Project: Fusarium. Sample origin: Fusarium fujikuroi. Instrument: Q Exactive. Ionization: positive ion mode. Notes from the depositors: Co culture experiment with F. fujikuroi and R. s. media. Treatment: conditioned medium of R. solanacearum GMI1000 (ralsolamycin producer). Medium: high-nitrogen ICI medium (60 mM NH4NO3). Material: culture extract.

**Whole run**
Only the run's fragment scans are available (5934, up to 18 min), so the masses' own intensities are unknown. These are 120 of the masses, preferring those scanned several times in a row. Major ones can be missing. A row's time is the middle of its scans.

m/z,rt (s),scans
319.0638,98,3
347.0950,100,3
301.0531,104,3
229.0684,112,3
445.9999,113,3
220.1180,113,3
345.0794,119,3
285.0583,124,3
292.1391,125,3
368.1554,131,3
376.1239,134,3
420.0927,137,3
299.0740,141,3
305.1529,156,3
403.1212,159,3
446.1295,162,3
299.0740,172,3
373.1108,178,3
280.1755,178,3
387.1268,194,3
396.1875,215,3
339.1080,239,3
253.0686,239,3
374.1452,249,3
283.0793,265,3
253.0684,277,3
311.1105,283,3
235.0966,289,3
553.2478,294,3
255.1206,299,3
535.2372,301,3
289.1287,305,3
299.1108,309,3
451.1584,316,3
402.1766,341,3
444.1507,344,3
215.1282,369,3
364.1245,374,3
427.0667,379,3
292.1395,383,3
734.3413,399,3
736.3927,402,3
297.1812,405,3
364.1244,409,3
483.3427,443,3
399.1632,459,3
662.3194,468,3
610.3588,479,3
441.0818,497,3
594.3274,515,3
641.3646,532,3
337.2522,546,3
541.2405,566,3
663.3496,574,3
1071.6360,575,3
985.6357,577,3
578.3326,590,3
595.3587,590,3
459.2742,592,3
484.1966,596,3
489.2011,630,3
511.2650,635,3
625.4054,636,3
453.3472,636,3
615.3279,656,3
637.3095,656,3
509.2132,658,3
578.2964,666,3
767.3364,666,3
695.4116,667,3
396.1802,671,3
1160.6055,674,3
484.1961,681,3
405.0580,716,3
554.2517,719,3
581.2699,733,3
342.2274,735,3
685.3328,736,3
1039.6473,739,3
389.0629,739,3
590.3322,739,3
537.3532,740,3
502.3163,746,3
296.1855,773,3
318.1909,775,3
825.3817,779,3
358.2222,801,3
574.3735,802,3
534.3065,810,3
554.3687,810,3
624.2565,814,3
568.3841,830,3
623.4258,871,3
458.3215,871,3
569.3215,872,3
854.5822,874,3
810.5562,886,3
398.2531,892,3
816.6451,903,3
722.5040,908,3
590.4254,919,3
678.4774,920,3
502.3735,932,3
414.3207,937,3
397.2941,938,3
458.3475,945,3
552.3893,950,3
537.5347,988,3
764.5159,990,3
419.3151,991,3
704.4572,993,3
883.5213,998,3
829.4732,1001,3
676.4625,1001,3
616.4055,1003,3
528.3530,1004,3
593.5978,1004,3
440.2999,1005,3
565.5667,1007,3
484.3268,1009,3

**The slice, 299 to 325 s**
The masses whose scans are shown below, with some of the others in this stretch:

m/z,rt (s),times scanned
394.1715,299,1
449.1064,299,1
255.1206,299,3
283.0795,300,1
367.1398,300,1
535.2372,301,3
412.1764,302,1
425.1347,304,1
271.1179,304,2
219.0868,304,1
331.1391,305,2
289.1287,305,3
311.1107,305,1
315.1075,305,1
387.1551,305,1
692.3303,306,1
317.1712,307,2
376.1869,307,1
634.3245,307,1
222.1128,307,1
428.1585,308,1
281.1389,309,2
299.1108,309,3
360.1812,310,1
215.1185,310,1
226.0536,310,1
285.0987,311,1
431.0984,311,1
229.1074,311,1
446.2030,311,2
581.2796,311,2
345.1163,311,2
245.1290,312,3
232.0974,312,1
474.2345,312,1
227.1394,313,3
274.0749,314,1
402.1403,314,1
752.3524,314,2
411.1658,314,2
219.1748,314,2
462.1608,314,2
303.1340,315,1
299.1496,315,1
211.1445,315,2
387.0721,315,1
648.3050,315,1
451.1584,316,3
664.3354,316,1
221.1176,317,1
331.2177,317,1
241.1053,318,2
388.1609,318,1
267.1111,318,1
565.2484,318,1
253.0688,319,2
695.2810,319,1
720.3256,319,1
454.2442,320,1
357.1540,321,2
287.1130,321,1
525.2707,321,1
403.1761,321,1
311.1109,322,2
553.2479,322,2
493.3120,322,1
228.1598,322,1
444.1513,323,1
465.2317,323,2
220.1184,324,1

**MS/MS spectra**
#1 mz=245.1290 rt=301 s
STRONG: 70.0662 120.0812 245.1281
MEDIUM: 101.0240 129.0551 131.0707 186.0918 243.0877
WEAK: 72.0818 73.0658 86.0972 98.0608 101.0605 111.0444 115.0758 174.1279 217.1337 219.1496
Best ion formula, uncertain: C14H17N2O2+. Confidence 0.90.
Chance of each structure for C14H16N2O2 [M+H]+:
cyclo(L-Phe-D-Pro), O=C1NC(Cc2ccccc2)C(=O)N2CCCC12 (0.34)
something else (0.66)
Peaks:
245.1281 C14H17N2O2+ (precursor)
217.1337 C13H17N2O+ loss of CO
186.0918 C12H12NO+ loss of C2H5NO
174.1279 C12H16N+ loss of C2HNO2
120.0812 C8H10N+
115.0758 C6H11O2+
111.0444 C6H7O2+
101.0605 C5H9O2+
98.0608 C5H8NO+
86.0972 C5H12N+
73.0658 C4H9O+
72.0818 C4H10N+
70.0662 C4H8N+

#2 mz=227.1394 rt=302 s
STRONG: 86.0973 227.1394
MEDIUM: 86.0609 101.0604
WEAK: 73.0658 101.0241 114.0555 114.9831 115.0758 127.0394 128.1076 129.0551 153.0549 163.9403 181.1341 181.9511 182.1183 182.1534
Likely formula C11H18N2O3 ([M+H]+, ion C11H19N2O3+). Confidence 0.92.
Peaks:
227.1394 C11H19N2O3+ (precursor)
182.1183 C10H16NO2+ loss of CH3NO
181.1341 C10H17N2O+ loss of CH2O2
153.0549 C8H9O3+ loss of C3H10N2
129.0551 C6H9O3+ loss of C5H10N2
128.1076 C7H14NO+ loss of C4H5NO2
127.0394 C6H7O3+
115.0758 C6H11O2+
114.0555 C5H8NO2+
101.0604 C5H9O2+
101.0241 C4H5O3+
86.0973 C5H12N+
86.0609 C4H8NO+
73.0658 C4H9O+

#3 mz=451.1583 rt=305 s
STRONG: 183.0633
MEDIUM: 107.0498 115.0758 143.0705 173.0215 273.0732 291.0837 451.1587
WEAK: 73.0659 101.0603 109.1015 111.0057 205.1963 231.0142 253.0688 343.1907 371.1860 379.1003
Small ions: 115.0758 C6H11O2+, 109.1015 C8H13+, 107.0498 C7H7O+, 101.0603 C5H9O2+. Formula candidates: C20H28NaO10+, score 0.08.

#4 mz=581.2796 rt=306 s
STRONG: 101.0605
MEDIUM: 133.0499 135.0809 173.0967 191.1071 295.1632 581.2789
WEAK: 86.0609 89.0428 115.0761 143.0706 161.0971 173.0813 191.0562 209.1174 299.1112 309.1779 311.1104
Small ions: 135.0809 C9H11O+, 115.0761 C6H11O2+, 101.0605 C5H9O2+, 86.0609 C4H8NO+.

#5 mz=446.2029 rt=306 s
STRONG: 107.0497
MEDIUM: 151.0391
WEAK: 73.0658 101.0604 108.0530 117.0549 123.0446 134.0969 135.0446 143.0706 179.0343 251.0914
Small ions: 107.0497 C7H7O+, 101.0604 C5H9O2+.

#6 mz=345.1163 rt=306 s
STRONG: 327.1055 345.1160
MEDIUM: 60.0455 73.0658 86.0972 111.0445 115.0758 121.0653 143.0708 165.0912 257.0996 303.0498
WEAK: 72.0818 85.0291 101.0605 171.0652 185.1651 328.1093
Small ions: 121.0653 C8H9O+, 115.0758 C6H11O2+, 111.0445 C6H7O2+, 101.0605 C5H9O2+, 86.0972 C5H12N+, 85.0291 C4H5O2+. Possible markers: 86.0972 (leucine or isoleucine immonium).

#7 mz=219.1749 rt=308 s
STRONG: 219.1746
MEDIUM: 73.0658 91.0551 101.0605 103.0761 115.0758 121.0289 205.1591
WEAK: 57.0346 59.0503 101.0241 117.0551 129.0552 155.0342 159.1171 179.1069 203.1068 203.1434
Best ion formula, uncertain: C15H23O+. This scan alone may not settle the call.

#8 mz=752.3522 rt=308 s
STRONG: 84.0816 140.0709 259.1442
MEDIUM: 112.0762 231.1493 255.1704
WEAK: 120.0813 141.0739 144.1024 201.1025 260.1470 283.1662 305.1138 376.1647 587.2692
Small ions: 144.1024 C7H14NO2+, 140.0709 C7H10NO2+, 120.0813 C8H10N+, 112.0762 C6H10NO+, 84.0816 C5H10N+. Possible markers: 84.0816 (lysine or pipecolate immonium). Formula candidates: C41H51N3NaO9+, score 0.18.

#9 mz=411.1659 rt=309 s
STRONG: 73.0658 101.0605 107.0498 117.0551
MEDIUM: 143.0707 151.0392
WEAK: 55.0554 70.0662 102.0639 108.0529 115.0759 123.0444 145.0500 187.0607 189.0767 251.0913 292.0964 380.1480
Small ions: 117.0551 C5H9O3+, 115.0759 C6H11O2+, 107.0498 C7H7O+, 101.0605 C5H9O2+. Formula candidates: C21H23N4O5+, score 0.28; C20H27O9+, score 0.18.

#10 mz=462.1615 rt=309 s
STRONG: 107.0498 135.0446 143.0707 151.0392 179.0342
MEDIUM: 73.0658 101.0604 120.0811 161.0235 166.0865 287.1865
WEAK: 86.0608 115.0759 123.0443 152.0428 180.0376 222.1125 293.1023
Small ions: 123.0443 C7H7O2+, 120.0811 C8H10N+, 115.0759 C6H11O2+, 107.0498 C7H7O+, 101.0604 C5H9O2+, 86.0608 C4H8NO+. Possible markers: 120.0811 (phenylalanine immonium). Formula candidates: C19H28NO12+, score 0.47.

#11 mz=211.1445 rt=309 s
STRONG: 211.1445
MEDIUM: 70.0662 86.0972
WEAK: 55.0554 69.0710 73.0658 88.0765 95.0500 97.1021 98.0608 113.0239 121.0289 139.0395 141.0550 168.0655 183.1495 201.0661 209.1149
The ion is C11H19N2O2+. Confidence 0.99.
Chance of each structure for C11H18N2O2 [M+H]+:
Cyclo(proline-leucine), CC(C)CC1NC(=O)C2CCCN2C1=O (0.21)
something else (0.79)
Peaks:
211.1445 C11H19N2O2+ (precursor)
183.1495 C10H19N2O+ loss of CO
98.0608 C5H8NO+
97.1021 C7H13+
95.0500 C6H7O+
88.0765 C4H10NO+
86.0972 C5H12N+
73.0658 C4H9O+
70.0662 C4H8N+
69.0710 C5H9+

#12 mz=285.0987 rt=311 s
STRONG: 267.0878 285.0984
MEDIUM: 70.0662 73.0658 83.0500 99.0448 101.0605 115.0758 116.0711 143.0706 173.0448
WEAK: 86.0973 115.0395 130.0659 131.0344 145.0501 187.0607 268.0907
Small ions: 145.0501 C6H9O4+, 131.0344 C5H7O4+, 130.0659 C9H8N+, 116.0711 C5H10NO2+, 115.0758 C6H11O2+, 115.0395 C5H7O3+, 101.0605 C5H9O2+, 99.0448 C5H7O2+, 83.0500 C5H7O+. Formula candidates: C14H13N4O3+, score 0.16.

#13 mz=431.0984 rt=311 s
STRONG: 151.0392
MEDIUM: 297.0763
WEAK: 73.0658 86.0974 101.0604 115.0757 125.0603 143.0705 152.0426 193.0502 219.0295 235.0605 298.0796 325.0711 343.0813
Small ions: 125.0603 C7H9O2+, 101.0604 C5H9O2+. Formula candidates: C22H15N4O6+, score 0.26.

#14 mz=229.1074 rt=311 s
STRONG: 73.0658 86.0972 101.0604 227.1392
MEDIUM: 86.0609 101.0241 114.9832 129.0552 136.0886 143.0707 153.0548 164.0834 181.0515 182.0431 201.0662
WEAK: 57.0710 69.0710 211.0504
Small ions: 129.0552 C6H9O3+, 101.0604 C5H9O2+, 101.0241 C4H5O3+, 86.0972 C5H12N+, 86.0609 C4H8NO+. Possible markers: 86.0972 (leucine or isoleucine immonium).

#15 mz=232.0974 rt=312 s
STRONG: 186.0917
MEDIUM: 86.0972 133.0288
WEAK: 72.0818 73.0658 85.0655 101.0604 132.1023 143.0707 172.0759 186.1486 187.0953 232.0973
Likely formula C13H13NO3 ([M+H]+, ion C13H14NO3+). Confidence 0.73.
Peaks:
232.0973 C13H14NO3+ (precursor)
186.0917 C12H12NO+ loss of CH2O2
133.0288 C8H5O2+ loss of C5H9NO
101.0604 C5H9O2+
73.0658 C4H9O+

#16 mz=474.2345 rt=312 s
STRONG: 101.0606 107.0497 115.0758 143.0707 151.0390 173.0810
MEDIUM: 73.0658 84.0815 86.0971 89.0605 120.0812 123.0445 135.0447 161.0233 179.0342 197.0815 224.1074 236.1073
Small ions: 123.0445 C7H7O2+, 120.0812 C8H10N+, 115.0758 C6H11O2+, 107.0497 C7H7O+, 101.0606 C5H9O2+, 89.0605 C4H9O2+, 86.0971 C5H12N+, 84.0815 C5H10N+, 73.0658 C4H9O+. Possible markers: 120.0812 (phenylalanine immonium), 89.0605 (polyethylene glycol unit), 86.0971 (leucine or isoleucine immonium). Formula candidates: C22H36NO10+, score 0.24.

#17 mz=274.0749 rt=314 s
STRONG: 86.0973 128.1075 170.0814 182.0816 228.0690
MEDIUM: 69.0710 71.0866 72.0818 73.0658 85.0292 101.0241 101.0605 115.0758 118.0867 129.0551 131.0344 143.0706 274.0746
Formula candidates: C11H16NO5S+, score 0.53. The first would be C11H15NO5S as [M+H]+. Assuming C11H16NO5S+: fragments: 228.0690 C10H14NO3S+, 182.0816 C9H12NO3+, 170.0814 C8H12NO3+, 131.0344 C5H7O4+, 129.0551 C6H9O3+, 128.1075 C7H14NO+, 118.0867 C5H12NO2+, 115.0758 C6H11O2+, 101.0605 C5H9O2+, 101.0241 C4H5O3+, 86.0973 C5H12N+, 85.0292 C4H5O2+, 73.0658 C4H9O+, 72.0818 C4H10N+, 71.0866 C5H11+, 69.0710 C5H9+.

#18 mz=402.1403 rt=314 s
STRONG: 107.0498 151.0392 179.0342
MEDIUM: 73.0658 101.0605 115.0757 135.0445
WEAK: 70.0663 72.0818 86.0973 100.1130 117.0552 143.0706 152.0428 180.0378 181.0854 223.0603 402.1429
Reads as metal adduct ion. Confidence 0.51.

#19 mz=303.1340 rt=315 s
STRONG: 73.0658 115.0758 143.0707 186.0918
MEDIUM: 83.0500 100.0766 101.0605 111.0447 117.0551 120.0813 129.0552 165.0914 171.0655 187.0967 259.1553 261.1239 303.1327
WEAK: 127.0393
Best ion formula, uncertain: C16H19N2O4+. This spectrum alone may not be enough to confirm it. Confidence 0.53.
Peaks:
303.1327 C16H19N2O4+ (precursor)
261.1239 C14H17N2O3+ loss of C2H2O
186.0918 C12H12NO+
171.0655 C8H11O4+
165.0914 C10H13O2+
129.0552 C6H9O3+
127.0393 C6H7O3+
120.0813 C8H10N+
117.0551 C5H9O3+
115.0758 C6H11O2+
111.0447 C6H7O2+
101.0605 C5H9O2+
100.0766 C5H10NO+
83.0500 C5H7O+
73.0658 C4H9O+

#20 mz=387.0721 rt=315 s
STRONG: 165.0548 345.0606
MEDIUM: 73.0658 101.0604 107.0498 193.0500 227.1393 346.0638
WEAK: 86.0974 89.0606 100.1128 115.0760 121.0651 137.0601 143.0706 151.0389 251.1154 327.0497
Small ions: 121.0651 C8H9O+, 115.0760 C6H11O2+, 107.0498 C7H7O+, 101.0604 C5H9O2+, 100.1128 C6H14N+, 89.0606 C4H9O2+.

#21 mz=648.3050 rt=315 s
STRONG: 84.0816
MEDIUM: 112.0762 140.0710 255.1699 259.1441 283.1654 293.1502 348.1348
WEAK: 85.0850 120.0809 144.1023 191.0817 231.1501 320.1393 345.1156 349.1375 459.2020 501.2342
Small ions: 144.1023 C7H14NO2+, 140.0710 C7H10NO2+, 120.0809 C8H10N+, 112.0762 C6H10NO+, 84.0816 C5H10N+. Possible markers: 84.0816 (lysine or pipecolate immonium).

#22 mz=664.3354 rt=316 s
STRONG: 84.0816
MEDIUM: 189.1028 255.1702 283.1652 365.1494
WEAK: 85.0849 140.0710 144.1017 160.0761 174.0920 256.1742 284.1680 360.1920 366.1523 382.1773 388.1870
Small ions: 140.0710 C7H10NO2+, 84.0816 C5H10N+. Possible markers: 84.0816 (lysine or pipecolate immonium).

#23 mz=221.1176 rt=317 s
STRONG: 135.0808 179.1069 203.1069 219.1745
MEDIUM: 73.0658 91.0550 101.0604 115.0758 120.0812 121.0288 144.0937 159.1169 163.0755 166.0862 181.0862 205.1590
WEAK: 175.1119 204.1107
Precursor ion composition C13H17O3+; no structure assigned.
Peaks:
203.1069 C13H15O2+ loss of H2O
181.0862 C10H13O3+ loss of C3H4
179.1069 C11H15O2+ loss of C2H2O
175.1119 C12H15O+ loss of CH2O2
163.0755 C10H11O2+ loss of C3H6O
159.1169 C12H15+ loss of CH2O3
144.0937 C11H12+•
135.0808 C9H11O+ loss of C4H6O2
121.0288 C7H5O2+
115.0758 C6H11O2+
101.0604 C5H9O2+
91.0550 C7H7+
73.0658 C4H9O+

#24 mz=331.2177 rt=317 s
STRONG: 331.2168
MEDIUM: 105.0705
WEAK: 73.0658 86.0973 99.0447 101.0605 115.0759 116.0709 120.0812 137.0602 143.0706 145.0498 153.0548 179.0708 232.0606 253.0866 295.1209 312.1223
Small ions: 120.0812 C8H10N+, 116.0709 C5H10NO2+, 115.0759 C6H11O2+, 105.0705 C8H9+, 101.0605 C5H9O2+, 99.0447 C5H7O2+, 86.0973 C5H12N+. Possible markers: 120.0812 (phenylalanine immonium), 86.0973 (leucine or isoleucine immonium).

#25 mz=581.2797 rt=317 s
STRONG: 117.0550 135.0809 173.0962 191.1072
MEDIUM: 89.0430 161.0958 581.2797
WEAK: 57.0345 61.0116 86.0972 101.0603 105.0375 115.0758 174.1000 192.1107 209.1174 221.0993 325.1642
Small ions: 135.0809 C9H11O+, 117.0550 C5H9O3+, 115.0758 C6H11O2+, 101.0603 C5H9O2+, 86.0972 C5H12N+.

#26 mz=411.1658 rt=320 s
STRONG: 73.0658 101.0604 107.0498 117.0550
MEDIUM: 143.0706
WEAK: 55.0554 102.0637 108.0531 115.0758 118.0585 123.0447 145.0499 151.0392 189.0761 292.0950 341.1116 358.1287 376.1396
Small ions: 117.0550 C5H9O3+, 115.0758 C6H11O2+, 107.0498 C7H7O+, 101.0604 C5H9O2+. Formula candidates: C21H23N4O5+, score 0.20.

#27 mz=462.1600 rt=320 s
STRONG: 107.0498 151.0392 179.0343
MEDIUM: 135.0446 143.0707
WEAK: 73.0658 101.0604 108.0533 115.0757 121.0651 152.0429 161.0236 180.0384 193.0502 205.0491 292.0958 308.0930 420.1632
Small ions: 121.0651 C8H9O+, 115.0757 C6H11O2+, 107.0498 C7H7O+, 101.0604 C5H9O2+.

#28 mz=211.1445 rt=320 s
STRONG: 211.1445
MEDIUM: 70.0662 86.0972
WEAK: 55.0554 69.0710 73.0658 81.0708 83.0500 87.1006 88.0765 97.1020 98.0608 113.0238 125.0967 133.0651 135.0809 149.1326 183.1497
The ion is C11H19N2O2+. Confidence 0.92.
Peaks:
211.1445 C11H19N2O2+ (precursor)
183.1497 C10H19N2O+ loss of CO
135.0809 C9H11O+ loss of C2H8N2O
133.0651 C9H9O+
125.0967 C8H13O+ loss of C3H6N2O
98.0608 C5H8NO+
97.1020 C7H13+
88.0765 C4H10NO+
86.0972 C5H12N+
83.0500 C5H7O+
81.0708 C6H9+
73.0658 C4H9O+
70.0662 C4H8N+
69.0710 C5H9+
55.0554 C4H7+

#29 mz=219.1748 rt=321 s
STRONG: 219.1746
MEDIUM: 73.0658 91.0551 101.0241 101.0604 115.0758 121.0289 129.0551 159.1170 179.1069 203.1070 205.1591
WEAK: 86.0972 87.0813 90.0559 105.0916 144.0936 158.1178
Small ions: 159.1170 C12H15+, 91.0551 C7H7+, 87.0813 C5H11O+. Possible markers: 91.0551 (benzyl or tropylium).

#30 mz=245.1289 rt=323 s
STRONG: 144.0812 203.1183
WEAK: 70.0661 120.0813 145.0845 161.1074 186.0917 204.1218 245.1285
Likely formula C14H16N2O2 ([M+H]+, ion C14H17N2O2+). Confidence 0.90.
Peaks:
245.1285 C14H17N2O2+ (precursor)
203.1183 C12H15N2O+ loss of C2H2O
186.0917 C12H12NO+ loss of C2H5NO
144.0812 C10H10N+
120.0813 C8H10N+

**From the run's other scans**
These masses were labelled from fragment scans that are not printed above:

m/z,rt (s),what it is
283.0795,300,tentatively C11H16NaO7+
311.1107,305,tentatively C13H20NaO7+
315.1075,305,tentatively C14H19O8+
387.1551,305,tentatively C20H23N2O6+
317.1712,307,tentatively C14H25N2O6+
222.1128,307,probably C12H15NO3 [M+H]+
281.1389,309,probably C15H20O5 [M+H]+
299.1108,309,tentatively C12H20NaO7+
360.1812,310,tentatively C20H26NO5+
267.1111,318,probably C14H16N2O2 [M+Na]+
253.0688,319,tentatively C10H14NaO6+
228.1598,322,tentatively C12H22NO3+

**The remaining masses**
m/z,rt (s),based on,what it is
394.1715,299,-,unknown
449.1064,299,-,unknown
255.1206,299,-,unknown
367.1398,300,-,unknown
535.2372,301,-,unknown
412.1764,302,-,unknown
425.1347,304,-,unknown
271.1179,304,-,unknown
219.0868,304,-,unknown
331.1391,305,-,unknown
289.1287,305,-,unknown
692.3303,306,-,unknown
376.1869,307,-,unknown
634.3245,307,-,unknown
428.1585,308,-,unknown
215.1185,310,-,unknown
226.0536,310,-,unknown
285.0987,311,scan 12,unknown
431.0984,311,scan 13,unknown
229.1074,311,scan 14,unknown
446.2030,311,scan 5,unknown
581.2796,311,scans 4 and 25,unknown
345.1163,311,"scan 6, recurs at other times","unknown (perhaps background, or a peak's tail)"
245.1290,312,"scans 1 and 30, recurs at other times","probably C14H16N2O2 [M+H]+ (perhaps background, or a peak's tail)"
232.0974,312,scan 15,probably C13H13NO3 [M+H]+
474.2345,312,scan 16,unknown
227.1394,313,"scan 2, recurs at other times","probably C11H18N2O3 [M+H]+ (perhaps background, or a peak's tail)"
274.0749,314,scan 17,unknown
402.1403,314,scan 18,probably a metal adduct ion
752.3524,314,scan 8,unknown
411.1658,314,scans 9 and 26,unknown
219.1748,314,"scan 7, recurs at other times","tentatively C15H23O+ (perhaps background, or a peak's tail)"
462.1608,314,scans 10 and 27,unknown
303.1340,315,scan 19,tentatively C16H19N2O4+
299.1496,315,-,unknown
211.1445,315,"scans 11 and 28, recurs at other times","C11H19N2O2+ (perhaps background, or a peak's tail)"
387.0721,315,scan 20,unknown
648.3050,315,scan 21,unknown
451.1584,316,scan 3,unknown
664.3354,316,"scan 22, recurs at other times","unknown (perhaps background, or a peak's tail)"
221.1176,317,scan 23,C13H17O3+
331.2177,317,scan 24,unknown
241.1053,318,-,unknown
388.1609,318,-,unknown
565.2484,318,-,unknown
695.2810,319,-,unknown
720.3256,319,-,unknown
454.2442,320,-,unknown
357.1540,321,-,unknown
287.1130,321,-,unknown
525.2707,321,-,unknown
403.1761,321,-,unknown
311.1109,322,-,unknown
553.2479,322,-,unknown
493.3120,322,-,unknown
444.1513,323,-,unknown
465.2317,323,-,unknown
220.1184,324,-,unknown